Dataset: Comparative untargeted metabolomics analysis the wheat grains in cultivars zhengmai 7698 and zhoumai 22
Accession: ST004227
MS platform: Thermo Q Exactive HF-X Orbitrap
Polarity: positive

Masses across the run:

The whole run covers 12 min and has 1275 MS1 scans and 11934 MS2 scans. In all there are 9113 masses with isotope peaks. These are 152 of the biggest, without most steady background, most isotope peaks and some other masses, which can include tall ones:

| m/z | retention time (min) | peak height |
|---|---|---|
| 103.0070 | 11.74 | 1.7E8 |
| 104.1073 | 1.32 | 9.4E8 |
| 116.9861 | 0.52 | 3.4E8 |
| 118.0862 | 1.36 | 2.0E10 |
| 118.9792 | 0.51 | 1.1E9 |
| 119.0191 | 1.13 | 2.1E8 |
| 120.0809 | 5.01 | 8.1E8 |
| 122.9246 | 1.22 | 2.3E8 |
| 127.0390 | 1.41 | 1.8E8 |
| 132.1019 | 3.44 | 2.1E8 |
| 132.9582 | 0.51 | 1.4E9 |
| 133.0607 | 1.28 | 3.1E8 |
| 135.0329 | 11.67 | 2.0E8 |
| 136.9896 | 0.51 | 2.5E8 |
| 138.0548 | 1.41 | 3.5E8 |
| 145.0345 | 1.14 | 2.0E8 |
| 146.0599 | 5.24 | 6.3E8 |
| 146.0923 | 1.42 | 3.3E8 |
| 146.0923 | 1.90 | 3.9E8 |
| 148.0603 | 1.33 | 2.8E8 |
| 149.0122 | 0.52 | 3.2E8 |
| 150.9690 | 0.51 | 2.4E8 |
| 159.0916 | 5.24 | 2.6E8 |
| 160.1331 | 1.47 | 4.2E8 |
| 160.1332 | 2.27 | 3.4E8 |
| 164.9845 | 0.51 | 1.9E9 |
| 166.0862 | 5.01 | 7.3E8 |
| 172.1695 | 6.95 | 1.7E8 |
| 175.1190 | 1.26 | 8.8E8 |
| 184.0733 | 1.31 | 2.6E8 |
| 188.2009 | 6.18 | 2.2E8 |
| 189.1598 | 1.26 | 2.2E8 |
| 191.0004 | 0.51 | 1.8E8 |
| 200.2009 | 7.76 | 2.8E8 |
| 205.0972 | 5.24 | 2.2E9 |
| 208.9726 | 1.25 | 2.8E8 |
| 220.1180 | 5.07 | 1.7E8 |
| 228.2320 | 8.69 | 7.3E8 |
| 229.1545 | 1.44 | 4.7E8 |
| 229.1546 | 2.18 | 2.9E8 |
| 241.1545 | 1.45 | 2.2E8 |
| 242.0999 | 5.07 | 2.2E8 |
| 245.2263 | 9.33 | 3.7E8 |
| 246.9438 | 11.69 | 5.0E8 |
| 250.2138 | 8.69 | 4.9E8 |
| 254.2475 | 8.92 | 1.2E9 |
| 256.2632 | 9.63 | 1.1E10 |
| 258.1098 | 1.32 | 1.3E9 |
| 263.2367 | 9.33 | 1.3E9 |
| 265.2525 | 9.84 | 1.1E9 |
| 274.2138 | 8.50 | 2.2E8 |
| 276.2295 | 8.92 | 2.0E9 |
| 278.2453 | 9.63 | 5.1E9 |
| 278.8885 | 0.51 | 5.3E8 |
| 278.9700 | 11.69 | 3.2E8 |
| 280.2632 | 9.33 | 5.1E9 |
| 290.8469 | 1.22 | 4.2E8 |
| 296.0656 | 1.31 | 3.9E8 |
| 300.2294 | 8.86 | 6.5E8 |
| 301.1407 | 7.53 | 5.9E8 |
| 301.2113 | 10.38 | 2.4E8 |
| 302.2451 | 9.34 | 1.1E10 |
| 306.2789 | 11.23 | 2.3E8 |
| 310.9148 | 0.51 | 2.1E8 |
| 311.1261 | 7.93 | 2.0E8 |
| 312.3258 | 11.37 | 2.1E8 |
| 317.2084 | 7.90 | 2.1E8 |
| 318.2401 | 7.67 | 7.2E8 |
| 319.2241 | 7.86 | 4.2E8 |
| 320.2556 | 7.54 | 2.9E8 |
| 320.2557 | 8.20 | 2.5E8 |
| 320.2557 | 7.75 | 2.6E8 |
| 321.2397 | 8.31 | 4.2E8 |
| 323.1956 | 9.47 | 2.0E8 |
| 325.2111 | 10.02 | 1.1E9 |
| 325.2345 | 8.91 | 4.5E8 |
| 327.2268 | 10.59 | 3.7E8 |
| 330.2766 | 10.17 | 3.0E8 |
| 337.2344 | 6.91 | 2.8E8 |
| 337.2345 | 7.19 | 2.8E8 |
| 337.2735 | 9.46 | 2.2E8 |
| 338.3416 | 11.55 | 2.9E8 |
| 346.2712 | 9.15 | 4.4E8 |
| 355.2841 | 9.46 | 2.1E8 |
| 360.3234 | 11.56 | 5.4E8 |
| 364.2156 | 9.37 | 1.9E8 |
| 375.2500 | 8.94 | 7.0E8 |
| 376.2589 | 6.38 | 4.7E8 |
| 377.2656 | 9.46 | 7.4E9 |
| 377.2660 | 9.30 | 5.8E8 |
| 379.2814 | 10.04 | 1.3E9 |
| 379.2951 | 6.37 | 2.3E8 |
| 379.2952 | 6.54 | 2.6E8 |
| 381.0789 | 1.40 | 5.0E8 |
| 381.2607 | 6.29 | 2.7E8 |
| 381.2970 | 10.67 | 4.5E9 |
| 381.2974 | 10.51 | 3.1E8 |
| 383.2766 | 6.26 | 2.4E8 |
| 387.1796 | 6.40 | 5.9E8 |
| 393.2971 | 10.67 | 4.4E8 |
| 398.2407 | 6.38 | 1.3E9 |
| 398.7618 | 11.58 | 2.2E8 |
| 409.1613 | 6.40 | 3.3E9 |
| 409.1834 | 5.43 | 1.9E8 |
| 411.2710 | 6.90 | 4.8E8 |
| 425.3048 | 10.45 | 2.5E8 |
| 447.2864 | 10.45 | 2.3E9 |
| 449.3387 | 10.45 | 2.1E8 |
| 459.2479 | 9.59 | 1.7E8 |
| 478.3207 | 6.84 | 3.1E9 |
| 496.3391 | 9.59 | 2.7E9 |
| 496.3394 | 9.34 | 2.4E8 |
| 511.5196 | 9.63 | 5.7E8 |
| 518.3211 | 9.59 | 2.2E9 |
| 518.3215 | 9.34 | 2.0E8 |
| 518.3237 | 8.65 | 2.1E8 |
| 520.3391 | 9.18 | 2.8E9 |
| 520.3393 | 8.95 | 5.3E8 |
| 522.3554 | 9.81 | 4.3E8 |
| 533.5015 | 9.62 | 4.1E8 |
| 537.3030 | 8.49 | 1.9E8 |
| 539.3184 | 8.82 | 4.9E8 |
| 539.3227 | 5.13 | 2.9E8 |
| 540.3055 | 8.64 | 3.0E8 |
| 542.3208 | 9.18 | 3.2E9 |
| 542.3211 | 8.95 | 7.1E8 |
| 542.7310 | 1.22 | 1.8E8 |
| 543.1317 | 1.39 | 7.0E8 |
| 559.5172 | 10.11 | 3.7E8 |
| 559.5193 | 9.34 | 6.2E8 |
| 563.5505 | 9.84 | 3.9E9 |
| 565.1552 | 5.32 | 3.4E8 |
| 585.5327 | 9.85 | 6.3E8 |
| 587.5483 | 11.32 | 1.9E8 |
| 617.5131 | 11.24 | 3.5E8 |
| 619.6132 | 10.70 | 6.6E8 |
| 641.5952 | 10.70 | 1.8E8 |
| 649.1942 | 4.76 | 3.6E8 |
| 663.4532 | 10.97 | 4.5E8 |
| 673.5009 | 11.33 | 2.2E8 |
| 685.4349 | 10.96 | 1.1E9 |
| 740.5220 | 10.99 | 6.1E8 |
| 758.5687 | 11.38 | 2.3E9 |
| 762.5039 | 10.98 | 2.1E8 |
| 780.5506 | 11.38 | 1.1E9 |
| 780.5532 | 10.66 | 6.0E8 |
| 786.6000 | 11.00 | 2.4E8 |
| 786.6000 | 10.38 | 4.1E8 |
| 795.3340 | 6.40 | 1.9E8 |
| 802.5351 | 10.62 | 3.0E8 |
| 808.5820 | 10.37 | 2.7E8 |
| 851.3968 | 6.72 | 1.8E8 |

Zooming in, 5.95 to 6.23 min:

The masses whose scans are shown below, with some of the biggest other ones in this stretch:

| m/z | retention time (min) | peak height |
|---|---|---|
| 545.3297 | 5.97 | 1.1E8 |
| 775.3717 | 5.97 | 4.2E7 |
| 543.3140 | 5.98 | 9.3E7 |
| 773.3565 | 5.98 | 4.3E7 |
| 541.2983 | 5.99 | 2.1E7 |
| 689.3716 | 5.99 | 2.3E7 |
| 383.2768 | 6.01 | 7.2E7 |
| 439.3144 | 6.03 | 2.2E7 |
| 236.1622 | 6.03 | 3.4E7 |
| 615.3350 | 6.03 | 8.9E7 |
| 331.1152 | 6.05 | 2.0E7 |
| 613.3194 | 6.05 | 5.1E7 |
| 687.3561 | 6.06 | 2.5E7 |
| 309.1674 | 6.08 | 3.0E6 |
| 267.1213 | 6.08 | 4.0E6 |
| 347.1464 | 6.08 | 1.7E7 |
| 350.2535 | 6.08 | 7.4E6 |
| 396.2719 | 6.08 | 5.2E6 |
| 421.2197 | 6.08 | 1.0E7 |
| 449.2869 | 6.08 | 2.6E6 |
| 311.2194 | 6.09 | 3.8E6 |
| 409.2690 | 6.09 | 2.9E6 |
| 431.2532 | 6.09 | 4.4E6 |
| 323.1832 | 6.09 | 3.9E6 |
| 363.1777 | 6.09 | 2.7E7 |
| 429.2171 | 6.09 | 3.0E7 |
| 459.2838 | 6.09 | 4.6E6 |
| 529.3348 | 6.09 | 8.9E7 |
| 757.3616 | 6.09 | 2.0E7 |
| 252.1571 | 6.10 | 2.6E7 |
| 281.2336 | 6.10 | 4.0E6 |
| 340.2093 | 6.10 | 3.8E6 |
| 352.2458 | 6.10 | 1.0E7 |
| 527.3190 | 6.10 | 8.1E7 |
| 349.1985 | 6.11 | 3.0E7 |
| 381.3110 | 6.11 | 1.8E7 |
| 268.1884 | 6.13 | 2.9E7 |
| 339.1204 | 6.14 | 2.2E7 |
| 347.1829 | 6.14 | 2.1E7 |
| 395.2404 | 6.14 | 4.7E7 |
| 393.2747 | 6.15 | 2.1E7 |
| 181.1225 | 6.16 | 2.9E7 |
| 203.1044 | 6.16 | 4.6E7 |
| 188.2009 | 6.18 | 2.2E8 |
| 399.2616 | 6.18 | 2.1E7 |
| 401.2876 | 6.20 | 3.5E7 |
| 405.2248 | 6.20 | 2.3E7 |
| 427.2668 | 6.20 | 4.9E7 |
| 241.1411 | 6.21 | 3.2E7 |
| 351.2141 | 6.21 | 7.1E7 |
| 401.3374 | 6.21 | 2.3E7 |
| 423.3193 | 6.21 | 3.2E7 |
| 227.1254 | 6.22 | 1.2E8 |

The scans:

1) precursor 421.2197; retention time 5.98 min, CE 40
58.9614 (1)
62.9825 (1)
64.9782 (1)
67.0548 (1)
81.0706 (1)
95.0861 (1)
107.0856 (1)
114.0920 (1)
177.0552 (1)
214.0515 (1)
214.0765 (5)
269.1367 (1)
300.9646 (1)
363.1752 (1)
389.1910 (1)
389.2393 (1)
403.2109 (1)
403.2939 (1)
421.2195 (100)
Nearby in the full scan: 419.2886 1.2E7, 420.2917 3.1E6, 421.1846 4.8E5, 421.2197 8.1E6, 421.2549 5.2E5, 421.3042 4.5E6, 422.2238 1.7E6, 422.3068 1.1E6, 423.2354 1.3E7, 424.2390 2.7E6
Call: Tentative composition C21H34NaO7+.
Peaks:
- 421.2195 = precursor
- 403.2109 = C21H32NaO6+ (loss of H2O)
- 269.1367 = C12H22NaO5+ (loss of C9H12O2)
- 177.0552 = C10H9O3+
- 107.0856 = C8H11+
- 95.0861 = C7H11+
- 81.0706 = C6H9+
- 67.0548 = C5H7+

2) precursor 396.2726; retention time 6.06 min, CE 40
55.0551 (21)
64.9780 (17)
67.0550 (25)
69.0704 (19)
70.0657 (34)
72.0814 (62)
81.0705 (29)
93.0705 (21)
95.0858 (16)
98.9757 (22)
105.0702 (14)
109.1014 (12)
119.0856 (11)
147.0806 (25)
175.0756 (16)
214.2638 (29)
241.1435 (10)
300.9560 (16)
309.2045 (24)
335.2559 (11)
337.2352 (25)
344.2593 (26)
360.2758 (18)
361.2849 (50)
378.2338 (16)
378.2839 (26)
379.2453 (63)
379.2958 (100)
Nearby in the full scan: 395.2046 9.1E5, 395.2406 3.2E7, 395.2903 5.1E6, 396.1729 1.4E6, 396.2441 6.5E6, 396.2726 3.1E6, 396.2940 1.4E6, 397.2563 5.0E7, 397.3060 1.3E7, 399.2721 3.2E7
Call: Tentative composition C20H39NNaO5+. Another ion of the same compound would help confirm this. The spectrum may be mixed.
Peaks:
- 379.2453 = C20H36NaO5+ (loss of NH3)
- 360.2758 = C19H38NO5+ (loss of CHNa)
- 337.2352 = C18H34NaO4+ (loss of C2H5NO)
- 335.2559 = C19H36NaO3+ (loss of CH3NO2)
- 309.2045 = C16H30NaO4+ (loss of C4H9NO)
- 241.1435 = C13H21O4+
- 175.0756 = C11H11O2+
- 147.0806 = C10H11O+
- 119.0856 = C9H11+
- 109.1014 = C8H13+
- 105.0702 = C8H9+
- 95.0858 = C7H11+
- 93.0705 = C7H9+
- 81.0705 = C6H9+
- 72.0814 = C4H10N+
- 70.0657 = C4H8N+
- 69.0704 = C5H9+
- 67.0550 = C5H7+
- 55.0551 = C4H7+

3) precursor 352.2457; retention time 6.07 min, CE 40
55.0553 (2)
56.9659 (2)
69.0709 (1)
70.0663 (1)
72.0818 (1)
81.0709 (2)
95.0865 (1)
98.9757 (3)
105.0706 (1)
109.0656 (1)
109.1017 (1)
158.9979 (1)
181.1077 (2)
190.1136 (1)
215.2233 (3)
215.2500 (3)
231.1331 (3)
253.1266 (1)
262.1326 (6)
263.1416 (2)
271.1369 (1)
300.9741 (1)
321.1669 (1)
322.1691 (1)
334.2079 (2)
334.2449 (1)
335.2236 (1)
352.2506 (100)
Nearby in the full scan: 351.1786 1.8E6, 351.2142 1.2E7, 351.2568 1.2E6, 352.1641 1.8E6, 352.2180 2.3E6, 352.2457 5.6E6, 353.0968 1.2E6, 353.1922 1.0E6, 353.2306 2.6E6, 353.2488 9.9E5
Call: Low-mass fragments fit 109.1017 C8H13+, 109.0656 C7H9O+, 105.0706 C8H9+. Formula: undetermined. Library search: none.

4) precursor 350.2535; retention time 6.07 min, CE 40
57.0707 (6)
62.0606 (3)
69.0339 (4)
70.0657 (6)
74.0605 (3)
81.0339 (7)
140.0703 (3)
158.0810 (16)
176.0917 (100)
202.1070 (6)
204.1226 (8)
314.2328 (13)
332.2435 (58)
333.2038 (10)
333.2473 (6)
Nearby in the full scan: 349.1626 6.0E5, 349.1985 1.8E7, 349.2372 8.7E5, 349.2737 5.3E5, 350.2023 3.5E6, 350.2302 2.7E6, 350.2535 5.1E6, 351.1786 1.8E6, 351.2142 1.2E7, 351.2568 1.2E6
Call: C17H36NO6+; most likely C17H35NO6 as [M+H]+. No structure assigned. The spectrum may be mixed.
Chance of each structure for C17H35NO6 [M+H]+:
- CCCCCCCCOCCCN1C(O)C(O)C(O)C(O)C1CO (in silico) (10%)
- other (90%)
Peaks:
- 332.2435 = C17H34NO5+ (loss of H2O)
- 314.2328 = C17H32NO4+ (loss of 2 H2O)
- 176.0917 = C7H14NO4+ (loss of C10H22O2)
- 158.0810 = C7H12NO3+
- 81.0339 = C5H5O+
- 70.0657 = C4H8N+
- 69.0339 = C4H5O+
- 57.0707 = C4H9+

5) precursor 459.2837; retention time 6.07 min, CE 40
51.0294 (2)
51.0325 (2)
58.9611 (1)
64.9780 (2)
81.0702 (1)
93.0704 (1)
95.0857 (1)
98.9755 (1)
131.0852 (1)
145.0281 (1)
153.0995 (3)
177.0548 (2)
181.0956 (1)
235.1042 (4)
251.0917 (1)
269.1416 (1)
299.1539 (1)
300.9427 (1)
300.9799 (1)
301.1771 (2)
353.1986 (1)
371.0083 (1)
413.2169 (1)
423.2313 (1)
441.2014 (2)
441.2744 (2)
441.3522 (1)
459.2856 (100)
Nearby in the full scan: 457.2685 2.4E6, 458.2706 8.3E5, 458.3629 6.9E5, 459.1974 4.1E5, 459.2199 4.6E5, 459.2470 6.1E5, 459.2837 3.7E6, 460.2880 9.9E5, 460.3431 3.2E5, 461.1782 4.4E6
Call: Precursor loses H2O to 441.2744. Low-mass fragments fit 95.0857 C7H11+, 93.0704 C7H9+, 81.0702 C6H9+. Formula: undetermined. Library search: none.

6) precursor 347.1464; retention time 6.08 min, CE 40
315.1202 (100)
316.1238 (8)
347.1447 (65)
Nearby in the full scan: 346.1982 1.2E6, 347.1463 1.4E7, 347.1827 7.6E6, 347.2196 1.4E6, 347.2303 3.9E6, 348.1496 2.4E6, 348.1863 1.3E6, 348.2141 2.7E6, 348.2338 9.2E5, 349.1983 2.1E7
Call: Precursor loses CH4O to 315.1202. Formula candidates: C12H28O9P+, score 0.69. The first would be C12H27O9P as [M+H]+. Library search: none. The spectrum may be mixed.

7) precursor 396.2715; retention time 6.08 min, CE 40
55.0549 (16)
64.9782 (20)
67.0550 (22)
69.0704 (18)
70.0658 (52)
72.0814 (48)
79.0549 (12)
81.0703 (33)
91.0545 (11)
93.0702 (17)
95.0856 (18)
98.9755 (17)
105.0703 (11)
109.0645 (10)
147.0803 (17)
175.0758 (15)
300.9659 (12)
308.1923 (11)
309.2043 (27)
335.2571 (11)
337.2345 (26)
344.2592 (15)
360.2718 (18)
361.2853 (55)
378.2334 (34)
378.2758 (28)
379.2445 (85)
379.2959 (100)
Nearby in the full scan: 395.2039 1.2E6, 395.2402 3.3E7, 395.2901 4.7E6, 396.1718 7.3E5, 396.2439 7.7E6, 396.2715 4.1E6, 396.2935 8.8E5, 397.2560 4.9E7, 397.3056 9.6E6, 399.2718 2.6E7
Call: Tentative composition C20H39NNaO5+. Another ion of the same compound would help confirm this. The spectrum may be mixed.

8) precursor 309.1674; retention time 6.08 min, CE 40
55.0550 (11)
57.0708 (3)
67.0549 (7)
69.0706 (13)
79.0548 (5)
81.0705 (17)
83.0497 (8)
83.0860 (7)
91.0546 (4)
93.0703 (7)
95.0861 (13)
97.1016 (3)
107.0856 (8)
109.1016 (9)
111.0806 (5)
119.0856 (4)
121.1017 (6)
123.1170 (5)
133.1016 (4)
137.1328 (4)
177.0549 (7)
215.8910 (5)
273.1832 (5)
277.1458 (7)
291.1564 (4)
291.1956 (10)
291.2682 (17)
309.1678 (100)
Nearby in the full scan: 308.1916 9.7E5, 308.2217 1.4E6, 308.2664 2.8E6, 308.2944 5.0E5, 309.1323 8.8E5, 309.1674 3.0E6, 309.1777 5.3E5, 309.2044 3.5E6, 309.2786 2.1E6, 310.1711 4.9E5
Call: Low-mass fragments fit 137.1328 C10H17+, 133.1016 C10H13+, 123.1170 C9H15+, 121.1017 C9H13+, 119.0856 C9H11+, 111.0806 C7H11O+, 109.1016 C8H13+, 107.0856 C8H11+, 97.1016 C7H13+, 95.0861 C7H11+, 93.0703 C7H9+, 91.0546 C7H7+, 83.0860 C6H11+, 83.0497 C5H7O+, 81.0705 C6H9+, 79.0548 C6H7+, 69.0706 C5H9+, 67.0549 C5H7+, 55.0550 C4H7+. Often a marker: 91.0546 (benzyl or tropylium); isomers are possible. Formula: undetermined. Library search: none. The spectrum may be mixed.

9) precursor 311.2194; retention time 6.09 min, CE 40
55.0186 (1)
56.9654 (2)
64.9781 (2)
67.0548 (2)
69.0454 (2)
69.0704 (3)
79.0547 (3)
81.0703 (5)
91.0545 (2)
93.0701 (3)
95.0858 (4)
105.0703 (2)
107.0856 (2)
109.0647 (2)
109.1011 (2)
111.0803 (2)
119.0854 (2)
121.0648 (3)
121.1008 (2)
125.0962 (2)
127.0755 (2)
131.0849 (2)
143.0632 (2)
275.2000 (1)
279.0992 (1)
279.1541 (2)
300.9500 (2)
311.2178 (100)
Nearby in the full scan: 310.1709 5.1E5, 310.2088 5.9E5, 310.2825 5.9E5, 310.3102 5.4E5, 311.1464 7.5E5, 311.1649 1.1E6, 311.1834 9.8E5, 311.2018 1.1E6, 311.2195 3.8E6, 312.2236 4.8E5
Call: Precursor loses 2 H2O to 275.2000. Low-mass fragments fit 109.1011 C8H13+, 107.0856 C8H11+, 105.0703 C8H9+, 95.0858 C7H11+, 93.0701 C7H9+, 91.0545 C7H7+, 81.0703 C6H9+, 79.0547 C6H7+, 69.0704 C5H9+, 69.0454 C3H5N2+, 67.0548 C5H7+, 55.0186 C3H3O+. Often a marker: 91.0545 (benzyl or tropylium); isomers are possible. Formula candidates: C14H27N6O2+, score 0.17. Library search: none. The spectrum may be mixed.

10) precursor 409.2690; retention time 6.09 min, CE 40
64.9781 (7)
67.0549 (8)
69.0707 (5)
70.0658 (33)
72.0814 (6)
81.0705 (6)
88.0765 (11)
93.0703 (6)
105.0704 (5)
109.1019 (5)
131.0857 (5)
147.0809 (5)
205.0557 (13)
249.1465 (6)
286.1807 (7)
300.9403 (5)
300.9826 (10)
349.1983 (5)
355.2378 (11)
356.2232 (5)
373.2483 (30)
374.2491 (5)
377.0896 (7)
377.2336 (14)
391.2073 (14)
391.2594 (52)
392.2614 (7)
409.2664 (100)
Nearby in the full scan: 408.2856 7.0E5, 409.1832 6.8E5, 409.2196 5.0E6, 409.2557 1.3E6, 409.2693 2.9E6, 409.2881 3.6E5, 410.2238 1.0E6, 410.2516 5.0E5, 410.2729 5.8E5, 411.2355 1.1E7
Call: Tentative composition C22H37N2O5+. A better scan would help confirm this. The spectrum may be mixed.
Peaks:
- 409.2664 = precursor
- 391.2594 = C22H35N2O4+ (loss of H2O)
- 373.2483 = C22H33N2O3+ (loss of 2 H2O)
- 356.2232 = C22H30NO3+ (loss of 2 H2O + NH3)
- 355.2378 = C22H31N2O2+ (loss of 3 H2O)
- 147.0809 = C10H11O+
- 131.0857 = C10H11+
- 109.1019 = C8H13+
- 105.0704 = C8H9+
- 93.0703 = C7H9+
- 88.0765 = C4H10NO+
- 81.0705 = C6H9+
- 72.0814 = C4H10N+
- 70.0658 = C4H8N+
- 69.0707 = C5H9+
- 67.0549 = C5H7+

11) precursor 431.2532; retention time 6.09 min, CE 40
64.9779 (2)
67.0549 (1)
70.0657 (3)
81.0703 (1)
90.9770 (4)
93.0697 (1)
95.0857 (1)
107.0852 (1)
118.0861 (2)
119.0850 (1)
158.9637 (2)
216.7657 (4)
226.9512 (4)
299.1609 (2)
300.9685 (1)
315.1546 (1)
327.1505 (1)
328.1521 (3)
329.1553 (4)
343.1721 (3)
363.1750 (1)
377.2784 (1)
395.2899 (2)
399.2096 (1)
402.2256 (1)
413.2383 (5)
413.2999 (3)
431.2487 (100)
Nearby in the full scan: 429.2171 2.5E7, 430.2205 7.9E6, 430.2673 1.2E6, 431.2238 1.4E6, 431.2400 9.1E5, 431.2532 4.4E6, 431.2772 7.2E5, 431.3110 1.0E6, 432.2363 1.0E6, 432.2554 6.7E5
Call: Low-mass fragments fit 118.0861 C5H12NO2+, 95.0857 C7H11+, 93.0697 C7H9+, 81.0703 C6H9+, 70.0657 C4H8N+, 67.0549 C5H7+. Often a marker: 70.0657 (proline immonium); isomers are possible. Formula: undetermined. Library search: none. The spectrum may be mixed.

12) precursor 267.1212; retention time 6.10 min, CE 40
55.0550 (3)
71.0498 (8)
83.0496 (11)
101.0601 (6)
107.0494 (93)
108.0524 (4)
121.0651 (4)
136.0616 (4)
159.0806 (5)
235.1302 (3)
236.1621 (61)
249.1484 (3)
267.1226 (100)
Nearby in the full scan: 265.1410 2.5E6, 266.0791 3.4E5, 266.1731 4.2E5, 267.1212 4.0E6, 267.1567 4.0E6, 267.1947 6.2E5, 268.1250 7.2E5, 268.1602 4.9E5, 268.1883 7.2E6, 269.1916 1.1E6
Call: Low-mass fragments fit 107.0494 C7H7O+, 101.0601 C5H9O2+, 83.0496 C5H7O+, 71.0498 C4H7O+. Formula: undetermined. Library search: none. The spectrum may be mixed.

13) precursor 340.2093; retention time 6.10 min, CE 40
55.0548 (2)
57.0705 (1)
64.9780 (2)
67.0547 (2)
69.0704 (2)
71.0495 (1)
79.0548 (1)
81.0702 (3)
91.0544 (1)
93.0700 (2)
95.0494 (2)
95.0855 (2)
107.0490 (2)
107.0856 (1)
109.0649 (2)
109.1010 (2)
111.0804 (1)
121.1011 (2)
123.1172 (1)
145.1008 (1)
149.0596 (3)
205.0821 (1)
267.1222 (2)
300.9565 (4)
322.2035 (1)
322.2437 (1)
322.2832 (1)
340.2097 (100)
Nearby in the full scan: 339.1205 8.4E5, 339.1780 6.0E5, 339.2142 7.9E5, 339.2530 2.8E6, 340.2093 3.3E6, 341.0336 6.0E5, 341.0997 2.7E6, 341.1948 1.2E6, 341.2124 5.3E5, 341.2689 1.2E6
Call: Low-mass fragments fit 123.1172 C9H15+, 121.1011 C9H13+, 109.1010 C8H13+, 109.0649 C7H9O+, 107.0856 C8H11+, 95.0855 C7H11+, 95.0494 C6H7O+, 93.0700 C7H9+, 91.0544 C7H7+, 81.0702 C6H9+, 79.0548 C6H7+, 71.0495 C4H7O+, 69.0704 C5H9+, 67.0547 C5H7+, 57.0705 C4H9+, 55.0548 C4H7+. Often a marker: 91.0544 (benzyl or tropylium); isomers are possible. Formula: undetermined. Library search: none.

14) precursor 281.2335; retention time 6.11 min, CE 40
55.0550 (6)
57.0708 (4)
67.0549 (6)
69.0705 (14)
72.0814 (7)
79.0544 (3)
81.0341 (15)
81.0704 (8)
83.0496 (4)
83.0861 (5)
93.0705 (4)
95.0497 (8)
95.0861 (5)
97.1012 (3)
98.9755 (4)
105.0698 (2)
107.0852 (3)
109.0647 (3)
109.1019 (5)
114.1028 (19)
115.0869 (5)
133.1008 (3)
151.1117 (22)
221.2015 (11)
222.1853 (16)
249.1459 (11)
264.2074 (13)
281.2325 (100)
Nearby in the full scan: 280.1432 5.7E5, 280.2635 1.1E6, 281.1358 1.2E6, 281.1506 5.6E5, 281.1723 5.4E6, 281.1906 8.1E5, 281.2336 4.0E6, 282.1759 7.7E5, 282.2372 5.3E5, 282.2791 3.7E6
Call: Precursor loses NH3 to 264.2074. Formula candidates: C15H29N4O+, score 0.95. The first would be C15H28N4O as [M+H]+. Under C15H29N4O+: assigned product ions: 264.2074 C15H26N3O+, 222.1853 C14H24NO+, 221.2015 C14H25N2+, 151.1117 C10H15O+, 133.1008 C10H13+, 115.0869 C5H11N2O+, 114.1028 C5H12N3+, 109.1019 C8H13+, 109.0647 C7H9O+, 107.0852 C8H11+, 105.0698 C8H9+, 97.1012 C7H13+, 95.0861 C7H11+, 95.0497 C6H7O+, 93.0705 C7H9+, 83.0861 C6H11+, 83.0496 C5H7O+, 81.0704 C6H9+, 81.0341 C5H5O+, 79.0544 C6H7+, 72.0814 C4H10N+, 69.0705 C5H9+, 67.0549 C5H7+, 57.0708 C4H9+, 55.0550 C4H7+. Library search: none. The spectrum may be mixed.

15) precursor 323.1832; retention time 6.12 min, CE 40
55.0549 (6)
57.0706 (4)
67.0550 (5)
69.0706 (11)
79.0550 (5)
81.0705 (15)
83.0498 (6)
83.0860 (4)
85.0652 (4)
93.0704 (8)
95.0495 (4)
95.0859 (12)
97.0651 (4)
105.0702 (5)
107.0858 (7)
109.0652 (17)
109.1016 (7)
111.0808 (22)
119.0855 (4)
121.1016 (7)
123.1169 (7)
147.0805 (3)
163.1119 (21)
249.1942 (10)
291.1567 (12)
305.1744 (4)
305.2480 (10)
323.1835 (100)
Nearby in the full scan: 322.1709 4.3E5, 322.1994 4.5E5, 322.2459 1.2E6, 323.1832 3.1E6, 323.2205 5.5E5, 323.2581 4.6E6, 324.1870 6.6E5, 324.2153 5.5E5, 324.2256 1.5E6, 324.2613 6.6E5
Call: Tentative composition C16H28NaO5+. Another ion of the same compound would help confirm this. The spectrum may be mixed.
Peaks:
- 323.1835 = precursor
- 305.1744 = C16H26NaO4+ (loss of H2O)
- 291.1567 = C15H24NaO4+ (loss of CH4O)
- 163.1119 = C11H15O+
- 147.0805 = C10H11O+
- 123.1169 = C9H15+
- 121.1016 = C9H13+
- 119.0855 = C9H11+
- 111.0808 = C7H11O+
- 109.1016 = C8H13+
- 109.0652 = C7H9O+
- 107.0858 = C8H11+
- 105.0702 = C8H9+
- 97.0651 = C6H9O+
- 95.0859 = C7H11+
- 95.0495 = C6H7O+
- 93.0704 = C7H9+
- 85.0652 = C5H9O+
- 83.0860 = C6H11+
- 83.0498 = C5H7O+
- 81.0705 = C6H9+
- 79.0550 = C6H7+
- 69.0706 = C5H9+
- 67.0550 = C5H7+
- 57.0706 = C4H9+
- 55.0549 = C4H7+

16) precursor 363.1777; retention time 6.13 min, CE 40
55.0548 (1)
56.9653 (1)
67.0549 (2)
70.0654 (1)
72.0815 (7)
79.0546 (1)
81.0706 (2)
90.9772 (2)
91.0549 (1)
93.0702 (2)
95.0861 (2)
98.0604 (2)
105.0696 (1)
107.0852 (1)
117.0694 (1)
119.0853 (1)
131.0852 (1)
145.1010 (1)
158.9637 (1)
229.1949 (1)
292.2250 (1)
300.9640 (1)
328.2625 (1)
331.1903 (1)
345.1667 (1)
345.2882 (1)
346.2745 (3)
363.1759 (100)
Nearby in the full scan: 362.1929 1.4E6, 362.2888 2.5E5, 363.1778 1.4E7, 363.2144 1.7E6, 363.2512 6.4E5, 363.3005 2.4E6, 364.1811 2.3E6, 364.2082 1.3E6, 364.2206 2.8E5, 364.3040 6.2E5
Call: Low-mass fragments fit 145.1010 C11H13+, 119.0853 C9H11+, 107.0852 C8H11+, 105.0696 C8H9+, 98.0604 C5H8NO+, 95.0861 C7H11+, 93.0702 C7H9+, 91.0549 C7H7+, 81.0706 C6H9+, 79.0546 C6H7+, 72.0815 C4H10N+, 70.0654 C4H8N+, 67.0549 C5H7+, 55.0548 C4H7+. Often a marker: 91.0549 (benzyl or tropylium), 70.0654 (proline immonium); isomers are possible. Formula: undetermined. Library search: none.

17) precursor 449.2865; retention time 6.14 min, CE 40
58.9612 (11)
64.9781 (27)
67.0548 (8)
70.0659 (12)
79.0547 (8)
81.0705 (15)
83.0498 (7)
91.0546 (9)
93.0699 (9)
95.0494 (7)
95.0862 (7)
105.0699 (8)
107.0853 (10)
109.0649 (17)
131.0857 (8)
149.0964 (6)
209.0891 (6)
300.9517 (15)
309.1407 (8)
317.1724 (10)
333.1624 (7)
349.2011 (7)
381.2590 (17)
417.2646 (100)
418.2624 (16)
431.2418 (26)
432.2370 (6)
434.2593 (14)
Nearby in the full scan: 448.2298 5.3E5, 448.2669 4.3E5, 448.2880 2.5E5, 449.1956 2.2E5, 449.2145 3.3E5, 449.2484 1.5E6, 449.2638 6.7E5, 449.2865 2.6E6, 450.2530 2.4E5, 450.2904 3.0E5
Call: Low-mass fragments fit 149.0964 C10H13O+, 131.0857 C10H11+, 109.0649 C7H9O+, 107.0853 C8H11+, 105.0699 C8H9+, 95.0862 C7H11+, 95.0494 C6H7O+, 93.0699 C7H9+, 91.0546 C7H7+, 83.0498 C5H7O+, 81.0705 C6H9+, 79.0547 C6H7+, 70.0659 C4H8N+, 67.0548 C5H7+. Formula: undetermined. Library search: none. The spectrum may be mixed.

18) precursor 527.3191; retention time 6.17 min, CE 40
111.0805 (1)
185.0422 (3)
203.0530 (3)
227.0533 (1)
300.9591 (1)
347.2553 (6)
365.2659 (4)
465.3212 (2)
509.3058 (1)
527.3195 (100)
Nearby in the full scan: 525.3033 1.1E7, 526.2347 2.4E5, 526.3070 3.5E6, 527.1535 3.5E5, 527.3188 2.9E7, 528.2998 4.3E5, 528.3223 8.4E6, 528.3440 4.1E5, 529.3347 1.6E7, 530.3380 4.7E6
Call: C26H48NaO9+; most likely C26H48O9 as [M+Na]+. No structure assigned.
Peaks:
- 527.3195 = precursor
- 465.3212 = C25H46NaO6+ (loss of CH2O3)
- 365.2659 = C20H38NaO4+ (loss of C6H10O5)
- 347.2553 = C20H36NaO3+ (loss of C6H12O6)
- 227.0533 = C8H12NaO6+
- 203.0530 = C6H12NaO6+
- 185.0422 = C6H10NaO5+
- 111.0805 = C7H11O+

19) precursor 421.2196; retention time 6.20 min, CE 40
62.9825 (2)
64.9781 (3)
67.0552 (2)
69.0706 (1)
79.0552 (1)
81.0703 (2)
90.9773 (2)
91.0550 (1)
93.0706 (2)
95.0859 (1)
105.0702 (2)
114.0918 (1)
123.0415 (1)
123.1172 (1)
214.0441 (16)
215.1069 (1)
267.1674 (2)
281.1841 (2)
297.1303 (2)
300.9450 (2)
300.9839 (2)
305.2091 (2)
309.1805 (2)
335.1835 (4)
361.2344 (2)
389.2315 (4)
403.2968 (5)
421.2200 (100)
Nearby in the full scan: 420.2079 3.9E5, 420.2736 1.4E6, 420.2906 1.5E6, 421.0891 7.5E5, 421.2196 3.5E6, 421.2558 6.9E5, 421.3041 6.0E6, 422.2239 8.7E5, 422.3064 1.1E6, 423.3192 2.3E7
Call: Tentative composition C21H34NaO7+. Another ion of the same compound would help confirm this. The spectrum may be mixed.

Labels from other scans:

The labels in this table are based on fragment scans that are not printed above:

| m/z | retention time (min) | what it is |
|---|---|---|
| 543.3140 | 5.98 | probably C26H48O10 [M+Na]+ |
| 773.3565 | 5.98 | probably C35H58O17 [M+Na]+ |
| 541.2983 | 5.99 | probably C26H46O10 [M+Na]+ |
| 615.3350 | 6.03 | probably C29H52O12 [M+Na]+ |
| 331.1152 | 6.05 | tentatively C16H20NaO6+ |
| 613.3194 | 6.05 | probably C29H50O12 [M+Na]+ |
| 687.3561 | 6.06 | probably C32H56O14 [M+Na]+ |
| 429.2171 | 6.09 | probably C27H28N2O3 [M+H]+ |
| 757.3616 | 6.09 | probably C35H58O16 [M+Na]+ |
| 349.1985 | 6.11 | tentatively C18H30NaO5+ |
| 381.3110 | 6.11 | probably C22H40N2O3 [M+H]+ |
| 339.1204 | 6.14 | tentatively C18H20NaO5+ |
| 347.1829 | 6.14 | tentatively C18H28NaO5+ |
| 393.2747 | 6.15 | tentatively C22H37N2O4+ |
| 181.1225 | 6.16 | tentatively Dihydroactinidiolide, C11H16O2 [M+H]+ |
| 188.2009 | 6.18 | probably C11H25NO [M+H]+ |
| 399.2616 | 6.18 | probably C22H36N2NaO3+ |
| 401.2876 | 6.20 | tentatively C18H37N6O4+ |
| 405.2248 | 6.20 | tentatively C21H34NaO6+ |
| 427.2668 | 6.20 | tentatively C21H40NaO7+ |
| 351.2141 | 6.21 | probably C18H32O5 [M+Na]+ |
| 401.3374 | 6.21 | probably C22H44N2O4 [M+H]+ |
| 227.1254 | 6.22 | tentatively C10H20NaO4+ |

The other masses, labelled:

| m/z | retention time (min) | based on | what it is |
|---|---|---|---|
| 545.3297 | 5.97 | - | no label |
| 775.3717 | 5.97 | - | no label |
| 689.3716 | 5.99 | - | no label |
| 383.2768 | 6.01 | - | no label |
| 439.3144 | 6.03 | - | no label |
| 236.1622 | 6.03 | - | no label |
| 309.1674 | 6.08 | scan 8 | no label |
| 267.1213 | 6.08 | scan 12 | no label |
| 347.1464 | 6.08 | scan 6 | no label |
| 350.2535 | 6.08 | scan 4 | probably C17H35NO6 [M+H]+ (the spectrum may be mixed) |
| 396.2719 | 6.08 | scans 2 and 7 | tentatively C20H39NNaO5+ (the spectrum may be mixed) |
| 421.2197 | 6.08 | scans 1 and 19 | tentatively C21H34NaO7+ |
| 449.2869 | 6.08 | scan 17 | no label |
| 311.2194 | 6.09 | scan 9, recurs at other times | no label (perhaps background, or a peak's tail) |
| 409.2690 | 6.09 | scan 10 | tentatively C22H37N2O5+ (the spectrum may be mixed) |
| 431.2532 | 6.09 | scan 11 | no label |
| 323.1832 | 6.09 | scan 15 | tentatively C16H28NaO5+ (the spectrum may be mixed) |
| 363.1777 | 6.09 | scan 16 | no label |
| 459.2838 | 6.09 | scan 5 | no label |
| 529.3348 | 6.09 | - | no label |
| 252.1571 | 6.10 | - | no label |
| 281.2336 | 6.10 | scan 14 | no label |
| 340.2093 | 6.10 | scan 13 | no label |
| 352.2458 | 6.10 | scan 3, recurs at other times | no label (perhaps background, or a peak's tail) |
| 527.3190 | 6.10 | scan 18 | probably C26H48O9 [M+Na]+ |
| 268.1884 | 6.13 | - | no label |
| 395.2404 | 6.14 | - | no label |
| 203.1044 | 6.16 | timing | probably [M+Na]+ of the molecule that gives 181.1225 (tentatively Dihydroactinidiolide) |
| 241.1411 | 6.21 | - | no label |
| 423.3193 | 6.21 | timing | probably [M+Na]+ of the molecule that gives 401.3374 (C22H44N2O4) |

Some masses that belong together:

- At 6.16 min, 2 masses probably come from one molecule, tentatively Dihydroactinidiolide (C11H16O2): 181.1225 [M+H]+ and 203.1044 [M+Na]+.
- At 6.21 min, 2 masses probably come from one molecule, C22H44N2O4: 401.3374 [M+H]+ and 423.3193 [M+Na]+.